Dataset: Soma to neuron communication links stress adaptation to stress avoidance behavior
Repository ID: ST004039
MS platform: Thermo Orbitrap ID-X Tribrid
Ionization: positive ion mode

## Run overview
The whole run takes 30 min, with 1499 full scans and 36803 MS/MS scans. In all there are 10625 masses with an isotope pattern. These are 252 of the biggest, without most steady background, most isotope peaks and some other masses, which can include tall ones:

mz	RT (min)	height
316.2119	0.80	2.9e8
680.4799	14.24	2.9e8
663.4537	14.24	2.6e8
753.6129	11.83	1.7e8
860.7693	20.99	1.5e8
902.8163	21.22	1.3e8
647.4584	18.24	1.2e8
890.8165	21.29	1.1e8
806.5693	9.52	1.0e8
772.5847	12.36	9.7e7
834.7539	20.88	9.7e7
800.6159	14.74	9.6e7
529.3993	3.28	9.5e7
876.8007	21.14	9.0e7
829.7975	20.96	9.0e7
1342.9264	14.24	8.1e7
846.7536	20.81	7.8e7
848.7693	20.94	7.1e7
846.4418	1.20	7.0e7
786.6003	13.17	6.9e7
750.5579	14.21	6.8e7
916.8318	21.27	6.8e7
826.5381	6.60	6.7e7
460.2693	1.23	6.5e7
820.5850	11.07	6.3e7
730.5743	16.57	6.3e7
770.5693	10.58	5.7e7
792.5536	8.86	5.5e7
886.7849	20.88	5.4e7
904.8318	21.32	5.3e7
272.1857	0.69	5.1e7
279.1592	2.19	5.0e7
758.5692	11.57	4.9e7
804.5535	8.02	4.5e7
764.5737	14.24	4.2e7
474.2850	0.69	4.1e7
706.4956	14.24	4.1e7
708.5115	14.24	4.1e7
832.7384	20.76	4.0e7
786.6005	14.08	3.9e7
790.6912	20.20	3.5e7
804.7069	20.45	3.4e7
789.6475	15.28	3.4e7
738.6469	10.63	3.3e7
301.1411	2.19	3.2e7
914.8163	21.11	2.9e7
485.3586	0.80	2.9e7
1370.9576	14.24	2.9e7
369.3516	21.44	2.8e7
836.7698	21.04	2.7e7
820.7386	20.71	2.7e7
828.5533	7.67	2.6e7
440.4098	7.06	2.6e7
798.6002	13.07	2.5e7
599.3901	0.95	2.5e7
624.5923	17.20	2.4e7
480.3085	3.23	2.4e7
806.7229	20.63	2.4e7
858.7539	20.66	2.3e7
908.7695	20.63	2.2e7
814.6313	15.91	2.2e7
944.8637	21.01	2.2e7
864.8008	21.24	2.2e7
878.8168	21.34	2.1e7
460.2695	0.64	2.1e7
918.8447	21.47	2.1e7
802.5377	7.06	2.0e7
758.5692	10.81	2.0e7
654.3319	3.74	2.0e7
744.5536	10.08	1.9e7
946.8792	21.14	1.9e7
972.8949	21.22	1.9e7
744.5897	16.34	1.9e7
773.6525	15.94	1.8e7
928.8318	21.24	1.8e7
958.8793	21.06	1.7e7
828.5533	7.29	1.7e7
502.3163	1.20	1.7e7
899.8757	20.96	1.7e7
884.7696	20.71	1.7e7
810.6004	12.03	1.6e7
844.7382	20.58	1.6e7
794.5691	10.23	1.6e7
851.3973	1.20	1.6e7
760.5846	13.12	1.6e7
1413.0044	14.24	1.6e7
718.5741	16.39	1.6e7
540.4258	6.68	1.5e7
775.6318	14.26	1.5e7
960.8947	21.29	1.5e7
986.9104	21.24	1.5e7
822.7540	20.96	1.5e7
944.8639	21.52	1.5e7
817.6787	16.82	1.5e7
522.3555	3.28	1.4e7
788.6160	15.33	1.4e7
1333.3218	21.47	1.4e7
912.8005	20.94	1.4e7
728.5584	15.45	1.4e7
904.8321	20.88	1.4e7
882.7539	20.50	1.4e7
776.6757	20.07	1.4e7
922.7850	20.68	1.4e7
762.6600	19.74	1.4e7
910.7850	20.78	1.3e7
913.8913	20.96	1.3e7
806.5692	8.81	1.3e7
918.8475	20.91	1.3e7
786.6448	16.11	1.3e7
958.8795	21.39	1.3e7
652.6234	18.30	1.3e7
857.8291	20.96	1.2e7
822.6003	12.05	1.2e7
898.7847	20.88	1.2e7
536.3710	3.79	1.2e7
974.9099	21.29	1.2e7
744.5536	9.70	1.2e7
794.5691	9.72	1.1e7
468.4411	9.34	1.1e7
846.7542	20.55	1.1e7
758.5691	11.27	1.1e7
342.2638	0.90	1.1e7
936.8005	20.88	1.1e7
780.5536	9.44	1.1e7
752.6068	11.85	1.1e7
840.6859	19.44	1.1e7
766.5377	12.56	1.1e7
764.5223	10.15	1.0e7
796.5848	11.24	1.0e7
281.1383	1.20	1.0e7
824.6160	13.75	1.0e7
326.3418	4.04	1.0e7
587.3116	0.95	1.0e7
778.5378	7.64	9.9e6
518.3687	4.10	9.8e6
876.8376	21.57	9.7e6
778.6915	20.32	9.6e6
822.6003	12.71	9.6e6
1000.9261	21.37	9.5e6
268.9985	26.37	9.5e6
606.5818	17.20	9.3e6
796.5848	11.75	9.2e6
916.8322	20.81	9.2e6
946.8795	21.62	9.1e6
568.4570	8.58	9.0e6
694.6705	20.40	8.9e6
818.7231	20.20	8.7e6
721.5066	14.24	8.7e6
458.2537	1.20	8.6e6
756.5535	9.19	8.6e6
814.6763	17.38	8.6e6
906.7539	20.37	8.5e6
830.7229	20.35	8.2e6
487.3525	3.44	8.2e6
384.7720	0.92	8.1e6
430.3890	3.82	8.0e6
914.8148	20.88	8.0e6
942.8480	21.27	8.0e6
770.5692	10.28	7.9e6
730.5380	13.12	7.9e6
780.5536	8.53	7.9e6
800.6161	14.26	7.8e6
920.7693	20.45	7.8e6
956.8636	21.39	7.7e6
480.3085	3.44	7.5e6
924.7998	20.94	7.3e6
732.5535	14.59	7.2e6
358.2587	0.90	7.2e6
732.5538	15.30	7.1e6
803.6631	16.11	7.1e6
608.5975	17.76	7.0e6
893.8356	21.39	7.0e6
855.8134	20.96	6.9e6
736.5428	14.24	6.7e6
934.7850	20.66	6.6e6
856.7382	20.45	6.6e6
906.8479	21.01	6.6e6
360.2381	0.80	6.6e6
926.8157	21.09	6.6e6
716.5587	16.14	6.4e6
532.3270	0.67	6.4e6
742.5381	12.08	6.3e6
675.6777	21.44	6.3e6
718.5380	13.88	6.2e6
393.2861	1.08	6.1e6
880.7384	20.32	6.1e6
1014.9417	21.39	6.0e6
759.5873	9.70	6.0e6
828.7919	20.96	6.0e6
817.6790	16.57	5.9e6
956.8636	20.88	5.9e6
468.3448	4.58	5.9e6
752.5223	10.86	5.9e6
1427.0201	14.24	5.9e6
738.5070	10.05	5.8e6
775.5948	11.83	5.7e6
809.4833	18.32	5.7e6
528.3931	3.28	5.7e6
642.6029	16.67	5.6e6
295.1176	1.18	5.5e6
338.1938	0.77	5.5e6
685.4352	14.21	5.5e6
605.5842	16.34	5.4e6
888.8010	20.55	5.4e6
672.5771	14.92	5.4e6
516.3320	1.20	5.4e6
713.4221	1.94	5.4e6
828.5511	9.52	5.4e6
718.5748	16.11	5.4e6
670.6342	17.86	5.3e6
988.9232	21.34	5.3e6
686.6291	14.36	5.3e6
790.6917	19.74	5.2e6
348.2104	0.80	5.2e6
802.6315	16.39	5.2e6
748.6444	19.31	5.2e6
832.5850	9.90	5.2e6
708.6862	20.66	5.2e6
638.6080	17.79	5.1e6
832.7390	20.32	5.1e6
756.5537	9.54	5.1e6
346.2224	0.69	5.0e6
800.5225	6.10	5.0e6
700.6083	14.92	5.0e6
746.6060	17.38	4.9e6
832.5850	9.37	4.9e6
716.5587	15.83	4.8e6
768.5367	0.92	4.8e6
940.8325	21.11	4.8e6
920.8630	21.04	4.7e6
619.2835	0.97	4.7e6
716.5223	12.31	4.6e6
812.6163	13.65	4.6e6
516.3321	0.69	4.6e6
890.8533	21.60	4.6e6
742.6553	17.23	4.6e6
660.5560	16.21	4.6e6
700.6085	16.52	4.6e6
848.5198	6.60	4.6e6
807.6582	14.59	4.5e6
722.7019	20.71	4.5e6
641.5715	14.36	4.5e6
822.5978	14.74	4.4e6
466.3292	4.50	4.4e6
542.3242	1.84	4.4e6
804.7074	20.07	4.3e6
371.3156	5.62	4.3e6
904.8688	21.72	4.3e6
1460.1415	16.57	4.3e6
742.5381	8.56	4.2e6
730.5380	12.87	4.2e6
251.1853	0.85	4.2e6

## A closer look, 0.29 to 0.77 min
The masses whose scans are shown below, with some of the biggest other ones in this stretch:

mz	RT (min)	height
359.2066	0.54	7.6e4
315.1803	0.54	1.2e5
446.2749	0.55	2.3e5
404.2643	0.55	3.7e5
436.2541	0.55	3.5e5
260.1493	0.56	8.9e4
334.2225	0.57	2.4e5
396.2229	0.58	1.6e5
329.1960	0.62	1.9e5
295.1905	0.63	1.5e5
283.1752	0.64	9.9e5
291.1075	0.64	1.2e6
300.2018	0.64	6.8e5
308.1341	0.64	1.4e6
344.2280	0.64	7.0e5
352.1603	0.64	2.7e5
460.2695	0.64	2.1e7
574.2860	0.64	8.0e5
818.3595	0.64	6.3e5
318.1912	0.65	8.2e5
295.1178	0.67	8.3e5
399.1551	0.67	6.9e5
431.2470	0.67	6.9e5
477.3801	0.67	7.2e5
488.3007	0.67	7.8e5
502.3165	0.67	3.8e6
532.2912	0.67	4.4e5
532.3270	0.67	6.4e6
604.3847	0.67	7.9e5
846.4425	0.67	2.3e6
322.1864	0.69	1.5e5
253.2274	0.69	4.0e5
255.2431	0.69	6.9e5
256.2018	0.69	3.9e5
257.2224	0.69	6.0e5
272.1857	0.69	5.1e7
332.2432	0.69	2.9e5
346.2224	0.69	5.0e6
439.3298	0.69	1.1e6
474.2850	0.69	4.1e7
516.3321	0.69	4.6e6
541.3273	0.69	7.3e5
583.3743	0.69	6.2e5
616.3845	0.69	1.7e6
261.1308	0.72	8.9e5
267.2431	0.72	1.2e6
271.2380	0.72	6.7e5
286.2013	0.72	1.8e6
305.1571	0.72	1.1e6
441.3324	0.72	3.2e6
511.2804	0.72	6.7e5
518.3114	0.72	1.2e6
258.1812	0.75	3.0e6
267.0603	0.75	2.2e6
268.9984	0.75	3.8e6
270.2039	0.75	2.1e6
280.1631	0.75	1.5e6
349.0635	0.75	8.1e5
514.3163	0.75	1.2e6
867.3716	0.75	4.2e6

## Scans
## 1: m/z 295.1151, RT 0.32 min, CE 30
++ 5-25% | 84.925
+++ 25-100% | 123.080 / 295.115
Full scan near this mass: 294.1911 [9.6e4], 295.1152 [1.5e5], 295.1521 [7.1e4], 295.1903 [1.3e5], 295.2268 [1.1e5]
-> C13H20NaO6+; most likely C13H20O6 as [M+Na]+. No structure assigned. This ion alone may not settle the call. (p = 0.86) The spectrum may be mixed.
Fragment ions:
m/z 123.080 C8H11O+
m/z 295.115 precursor

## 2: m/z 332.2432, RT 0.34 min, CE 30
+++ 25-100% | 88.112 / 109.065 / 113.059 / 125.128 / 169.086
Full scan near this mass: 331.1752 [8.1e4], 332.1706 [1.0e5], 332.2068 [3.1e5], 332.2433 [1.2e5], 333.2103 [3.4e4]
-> Ion formula probably C17H34NO5+. A better scan would help confirm this. (p = 0.81) The spectrum may be mixed.
Fragment ions:
m/z 88.112 C5H14N+
m/z 109.065 C7H9O+
m/z 113.059 C6H9O2+
m/z 169.086 C9H13O3+

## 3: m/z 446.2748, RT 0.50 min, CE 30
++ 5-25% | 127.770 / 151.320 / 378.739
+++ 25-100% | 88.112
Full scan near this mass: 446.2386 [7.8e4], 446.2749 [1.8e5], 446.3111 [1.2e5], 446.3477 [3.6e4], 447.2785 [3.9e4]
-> Ion formula probably C22H40NO8+. A better scan would help confirm this. (p = 0.86) The spectrum may be mixed.
Fragment ions:
m/z 88.112 C5H14N+

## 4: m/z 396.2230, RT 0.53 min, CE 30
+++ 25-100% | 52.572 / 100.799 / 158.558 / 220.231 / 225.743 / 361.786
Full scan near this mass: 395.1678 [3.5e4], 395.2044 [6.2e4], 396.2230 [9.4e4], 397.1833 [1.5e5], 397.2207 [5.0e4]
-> Ion formula probably C17H34NO9+. This ion alone may not settle the call. Much of the strong signal is not assigned to this ion.

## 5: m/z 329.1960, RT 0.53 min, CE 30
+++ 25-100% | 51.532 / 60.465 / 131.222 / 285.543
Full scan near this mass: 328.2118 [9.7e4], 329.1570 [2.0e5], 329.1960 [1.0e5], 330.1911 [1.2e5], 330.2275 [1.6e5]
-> Ion formula probably C17H29O6+. This ion alone may not settle the call. Much of the strong signal is not assigned to this ion. The spectrum may be mixed.

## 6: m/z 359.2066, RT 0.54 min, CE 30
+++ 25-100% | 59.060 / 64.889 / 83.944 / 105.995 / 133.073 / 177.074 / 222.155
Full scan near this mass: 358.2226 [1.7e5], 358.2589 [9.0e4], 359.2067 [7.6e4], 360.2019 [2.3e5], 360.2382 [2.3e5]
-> Ion formula probably C18H31O7+. This ion alone may not settle the call. Much of the strong signal is not assigned to this ion. The spectrum may be mixed.

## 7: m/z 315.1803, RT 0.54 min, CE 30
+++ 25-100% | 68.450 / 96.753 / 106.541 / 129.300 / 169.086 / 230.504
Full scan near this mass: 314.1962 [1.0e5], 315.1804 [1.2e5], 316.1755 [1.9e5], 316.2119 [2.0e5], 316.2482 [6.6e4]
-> Ion formula probably C16H27O6+. This ion alone may not settle the call. Much of the strong signal is not assigned to this ion. The spectrum may be mixed.

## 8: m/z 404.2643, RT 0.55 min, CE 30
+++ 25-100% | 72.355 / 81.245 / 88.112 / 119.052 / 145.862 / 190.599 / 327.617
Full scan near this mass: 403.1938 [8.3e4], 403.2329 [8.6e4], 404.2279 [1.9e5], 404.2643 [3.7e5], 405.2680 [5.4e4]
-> Ion formula probably C20H38NO7+. A better scan would help confirm this. Much of the strong signal is not assigned to this ion.

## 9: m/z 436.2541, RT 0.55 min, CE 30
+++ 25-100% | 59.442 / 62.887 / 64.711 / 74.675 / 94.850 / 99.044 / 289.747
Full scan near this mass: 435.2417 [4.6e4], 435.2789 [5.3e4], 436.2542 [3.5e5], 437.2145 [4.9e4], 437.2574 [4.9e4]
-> Ion formula probably C20H38NO9+. A better scan would help confirm this. Much of the strong signal is not assigned to this ion.

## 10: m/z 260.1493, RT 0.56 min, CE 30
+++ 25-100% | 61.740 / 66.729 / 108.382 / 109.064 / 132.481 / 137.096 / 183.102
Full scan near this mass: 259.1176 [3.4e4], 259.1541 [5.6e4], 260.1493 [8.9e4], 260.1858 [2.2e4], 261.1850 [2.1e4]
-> The ion is C12H22NO5+. Much of the strong signal is not assigned to this ion.

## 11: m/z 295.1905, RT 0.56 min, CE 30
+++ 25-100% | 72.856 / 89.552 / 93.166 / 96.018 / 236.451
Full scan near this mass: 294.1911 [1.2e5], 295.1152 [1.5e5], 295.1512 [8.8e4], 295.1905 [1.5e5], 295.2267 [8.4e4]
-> Ion formula probably C17H27O4+. A better scan would help confirm this. The spectrum may be mixed.

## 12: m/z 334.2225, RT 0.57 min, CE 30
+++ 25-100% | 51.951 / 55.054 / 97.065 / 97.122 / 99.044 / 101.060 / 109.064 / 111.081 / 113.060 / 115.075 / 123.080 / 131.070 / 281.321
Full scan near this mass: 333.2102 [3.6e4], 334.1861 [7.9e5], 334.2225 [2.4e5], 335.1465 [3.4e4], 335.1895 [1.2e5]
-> C16H32NO6+; most likely C16H28O6 as [M+NH4]+. No structure assigned. (p = 0.75) The spectrum may be mixed.
Fragment ions:
m/z 55.054 C4H7+
m/z 97.065 C6H9O+
m/z 99.044 C5H7O2+
m/z 101.060 C5H9O2+
m/z 109.064 C7H9O+
m/z 111.081 C7H11O+
m/z 113.060 C6H9O2+
m/z 115.075 C6H11O2+
m/z 123.080 C8H11O+
m/z 131.070 C6H11O3+

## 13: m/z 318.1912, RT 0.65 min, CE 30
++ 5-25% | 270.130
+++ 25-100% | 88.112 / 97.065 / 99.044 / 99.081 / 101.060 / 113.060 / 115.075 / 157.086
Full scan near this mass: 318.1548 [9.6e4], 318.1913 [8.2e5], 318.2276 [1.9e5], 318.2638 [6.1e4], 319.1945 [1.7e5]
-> The ion is C15H28NO6+. (p = 0.99).
Fragment ions:
m/z 97.065 C6H9O+
m/z 99.044 C5H7O2+
m/z 99.081 C6H11O+
m/z 101.060 C5H9O2+
m/z 113.060 C6H9O2+
m/z 115.075 C6H11O2+
m/z 157.086 C8H13O3+

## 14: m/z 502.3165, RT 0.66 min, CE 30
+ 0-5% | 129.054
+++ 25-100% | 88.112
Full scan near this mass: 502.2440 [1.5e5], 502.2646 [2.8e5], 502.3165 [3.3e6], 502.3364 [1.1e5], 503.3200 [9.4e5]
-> Precursor ion composition C29H44NO6+; no structure assigned.
Fragment ions:
m/z 129.054 C6H9O3+

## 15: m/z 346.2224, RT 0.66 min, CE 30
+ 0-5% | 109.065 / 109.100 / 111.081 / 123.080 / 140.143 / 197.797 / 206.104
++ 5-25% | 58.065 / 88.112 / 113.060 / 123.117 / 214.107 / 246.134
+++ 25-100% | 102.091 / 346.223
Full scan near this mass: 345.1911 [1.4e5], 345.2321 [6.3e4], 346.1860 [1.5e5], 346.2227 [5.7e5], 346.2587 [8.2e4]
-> Ion formula probably C17H32NO6+. (p = 0.77).
Fragment ions:
m/z 58.065 C3H8N+
m/z 88.112 C5H14N+
m/z 102.091 C5H12NO+
m/z 109.065 C7H9O+
m/z 113.060 C6H9O2+
m/z 123.080 C8H11O+
m/z 123.117 C9H15+
m/z 140.143 C9H18N+
m/z 214.107 C10H16NO4+
m/z 246.134 C11H20NO5+
m/z 346.223 precursor

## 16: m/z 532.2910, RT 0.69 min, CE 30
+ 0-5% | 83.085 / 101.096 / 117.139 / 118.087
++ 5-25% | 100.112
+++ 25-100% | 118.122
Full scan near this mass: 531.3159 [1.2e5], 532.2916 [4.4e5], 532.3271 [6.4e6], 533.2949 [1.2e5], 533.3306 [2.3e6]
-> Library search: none. Ranked ion formulas (unconfirmed): C29H42NO8+, score 0.72. By mass alone: 118.122 C6H16NO+, 100.112 C6H14N+. The spectrum may be mixed.

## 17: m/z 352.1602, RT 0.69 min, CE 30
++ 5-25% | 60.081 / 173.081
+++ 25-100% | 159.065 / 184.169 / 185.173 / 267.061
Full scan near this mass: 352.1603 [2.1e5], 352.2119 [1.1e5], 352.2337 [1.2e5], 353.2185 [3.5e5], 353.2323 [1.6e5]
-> The ion is C14H26NO9+. (p = 0.94).
Fragment ions:
m/z 159.065 C7H11O4+
m/z 173.081 C8H13O4+
m/z 184.169 C11H22NO+

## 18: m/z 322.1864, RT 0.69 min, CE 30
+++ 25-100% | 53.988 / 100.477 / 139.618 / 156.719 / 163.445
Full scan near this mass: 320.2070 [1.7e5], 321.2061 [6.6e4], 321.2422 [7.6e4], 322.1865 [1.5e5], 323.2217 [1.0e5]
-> Ion formula probably C14H28NO7+. A better scan would help confirm this. Much of the strong signal is not assigned to this ion.

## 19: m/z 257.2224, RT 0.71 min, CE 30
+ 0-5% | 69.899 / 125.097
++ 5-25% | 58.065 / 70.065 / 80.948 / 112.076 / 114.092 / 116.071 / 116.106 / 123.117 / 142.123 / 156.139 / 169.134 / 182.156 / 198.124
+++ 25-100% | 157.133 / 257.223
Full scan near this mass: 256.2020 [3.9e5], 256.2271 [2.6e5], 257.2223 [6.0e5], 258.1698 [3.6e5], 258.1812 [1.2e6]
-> The ion is C14H29N2O2+. (p = 0.91).
Fragment ions:
m/z 58.065 C3H8N+
m/z 70.065 C4H8N+
m/z 112.076 C6H10NO+
m/z 114.092 C6H12NO+
m/z 116.071 C5H10NO2+
m/z 116.106 C6H14NO+
m/z 123.117 C9H15+
m/z 142.123 C8H16NO+
m/z 156.139 C9H18NO+
m/z 157.133 C8H17N2O+
m/z 169.134 C9H17N2O+ (loss of C5H12O)
m/z 257.223 precursor

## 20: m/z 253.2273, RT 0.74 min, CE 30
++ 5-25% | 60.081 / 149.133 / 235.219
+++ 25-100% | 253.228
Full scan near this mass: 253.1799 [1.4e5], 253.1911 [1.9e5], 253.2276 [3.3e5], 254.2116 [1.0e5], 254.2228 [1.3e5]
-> The ion is C15H29N2O+. A better scan would help confirm this. (p = 0.92) The spectrum may be mixed.
Fragment ions:
m/z 60.081 C3H10N+
m/z 149.133 C11H17+
m/z 253.228 precursor

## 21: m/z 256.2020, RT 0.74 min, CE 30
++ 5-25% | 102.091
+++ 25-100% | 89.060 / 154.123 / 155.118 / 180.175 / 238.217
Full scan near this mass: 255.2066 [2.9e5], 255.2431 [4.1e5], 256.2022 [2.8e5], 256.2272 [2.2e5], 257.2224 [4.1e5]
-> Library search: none. No confident formula. By mass alone: 154.123 C9H16NO+, 102.091 C5H12NO+, 89.060 C4H9O2+. Commonly read as 89.060 (polyethylene glycol unit), though other structures fit. The spectrum may be mixed.

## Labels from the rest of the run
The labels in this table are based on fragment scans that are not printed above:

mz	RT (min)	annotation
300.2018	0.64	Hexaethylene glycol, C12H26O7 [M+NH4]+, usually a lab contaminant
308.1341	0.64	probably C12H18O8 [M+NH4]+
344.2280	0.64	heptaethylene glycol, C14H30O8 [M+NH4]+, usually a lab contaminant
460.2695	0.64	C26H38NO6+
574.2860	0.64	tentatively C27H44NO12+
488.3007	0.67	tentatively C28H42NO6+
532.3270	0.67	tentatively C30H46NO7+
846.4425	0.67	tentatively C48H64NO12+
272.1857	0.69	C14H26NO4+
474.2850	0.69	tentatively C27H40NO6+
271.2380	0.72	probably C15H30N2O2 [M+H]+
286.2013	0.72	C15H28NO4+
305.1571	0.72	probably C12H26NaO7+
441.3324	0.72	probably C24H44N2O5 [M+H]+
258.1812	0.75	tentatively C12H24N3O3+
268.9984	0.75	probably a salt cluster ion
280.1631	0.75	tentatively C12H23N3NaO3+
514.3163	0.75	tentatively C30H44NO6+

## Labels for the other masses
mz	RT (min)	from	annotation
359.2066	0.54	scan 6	tentatively C18H31O7+ (the spectrum may be mixed)
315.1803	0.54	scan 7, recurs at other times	tentatively C16H27O6+ (the spectrum may be mixed) (perhaps background, or a peak's tail)
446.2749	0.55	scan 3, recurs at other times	tentatively C22H40NO8+ (the spectrum may be mixed) (perhaps background, or a peak's tail)
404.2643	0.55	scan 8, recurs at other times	tentatively C20H38NO7+ (the spectrum may be mixed) (perhaps background, or a peak's tail)
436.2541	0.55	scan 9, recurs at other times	tentatively C20H38NO9+ (the spectrum may be mixed) (perhaps background, or a peak's tail)
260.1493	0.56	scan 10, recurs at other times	probably C12H22NO5+ (the spectrum may be mixed) (perhaps background, or a peak's tail)
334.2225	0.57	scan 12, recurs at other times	probably C16H28O6 [M+NH4]+ (the spectrum may be mixed) (perhaps background, or a peak's tail)
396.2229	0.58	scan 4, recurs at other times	tentatively C17H34NO9+ (the spectrum may be mixed) (perhaps background, or a peak's tail)
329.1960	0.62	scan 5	tentatively C17H29O6+ (the spectrum may be mixed)
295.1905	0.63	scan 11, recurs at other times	tentatively C17H27O4+ (the spectrum may be mixed) (perhaps background, or a peak's tail)
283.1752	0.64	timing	probably [M+H]+ of the molecule that gives 300.2018 (Hexaethylene glycol), usually a lab contaminant
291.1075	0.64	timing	probably [M+H]+ of the molecule that gives 308.1341 (C12H18O8)
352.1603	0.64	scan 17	C14H26NO9+
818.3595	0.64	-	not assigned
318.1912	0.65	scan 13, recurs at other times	C15H28NO6+ (perhaps background, or a peak's tail)
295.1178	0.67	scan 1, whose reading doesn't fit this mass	not assigned
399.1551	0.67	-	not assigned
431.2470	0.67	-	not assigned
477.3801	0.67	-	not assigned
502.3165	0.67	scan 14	C29H44NO6+
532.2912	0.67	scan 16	not assigned
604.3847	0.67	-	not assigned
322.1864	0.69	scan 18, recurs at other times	tentatively C14H28NO7+ (the spectrum may be mixed) (perhaps background, or a peak's tail)
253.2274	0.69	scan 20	probably C15H29N2O+ (the spectrum may be mixed)
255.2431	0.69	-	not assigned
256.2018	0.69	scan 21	not assigned
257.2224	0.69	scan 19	C14H29N2O2+
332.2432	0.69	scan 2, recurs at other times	tentatively C17H34NO5+ (the spectrum may be mixed) (perhaps background, or a peak's tail)
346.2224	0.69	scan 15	tentatively C17H32NO6+
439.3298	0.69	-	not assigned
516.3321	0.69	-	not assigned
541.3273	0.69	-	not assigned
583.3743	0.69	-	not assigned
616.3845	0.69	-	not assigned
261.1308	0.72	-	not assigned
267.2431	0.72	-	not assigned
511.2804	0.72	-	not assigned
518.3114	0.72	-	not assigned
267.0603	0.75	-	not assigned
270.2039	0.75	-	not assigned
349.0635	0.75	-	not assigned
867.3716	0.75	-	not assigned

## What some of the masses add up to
- At 0.64 min, 2 masses probably come from one molecule, Hexaethylene glycol (C12H26O7), usually a lab contaminant: 300.2018 [M+NH4]+ and 283.1752 [M+H]+.
- At 0.64 min, 2 masses probably come from one molecule, C12H18O8: 308.1341 [M+NH4]+ and 291.1075 [M+H]+.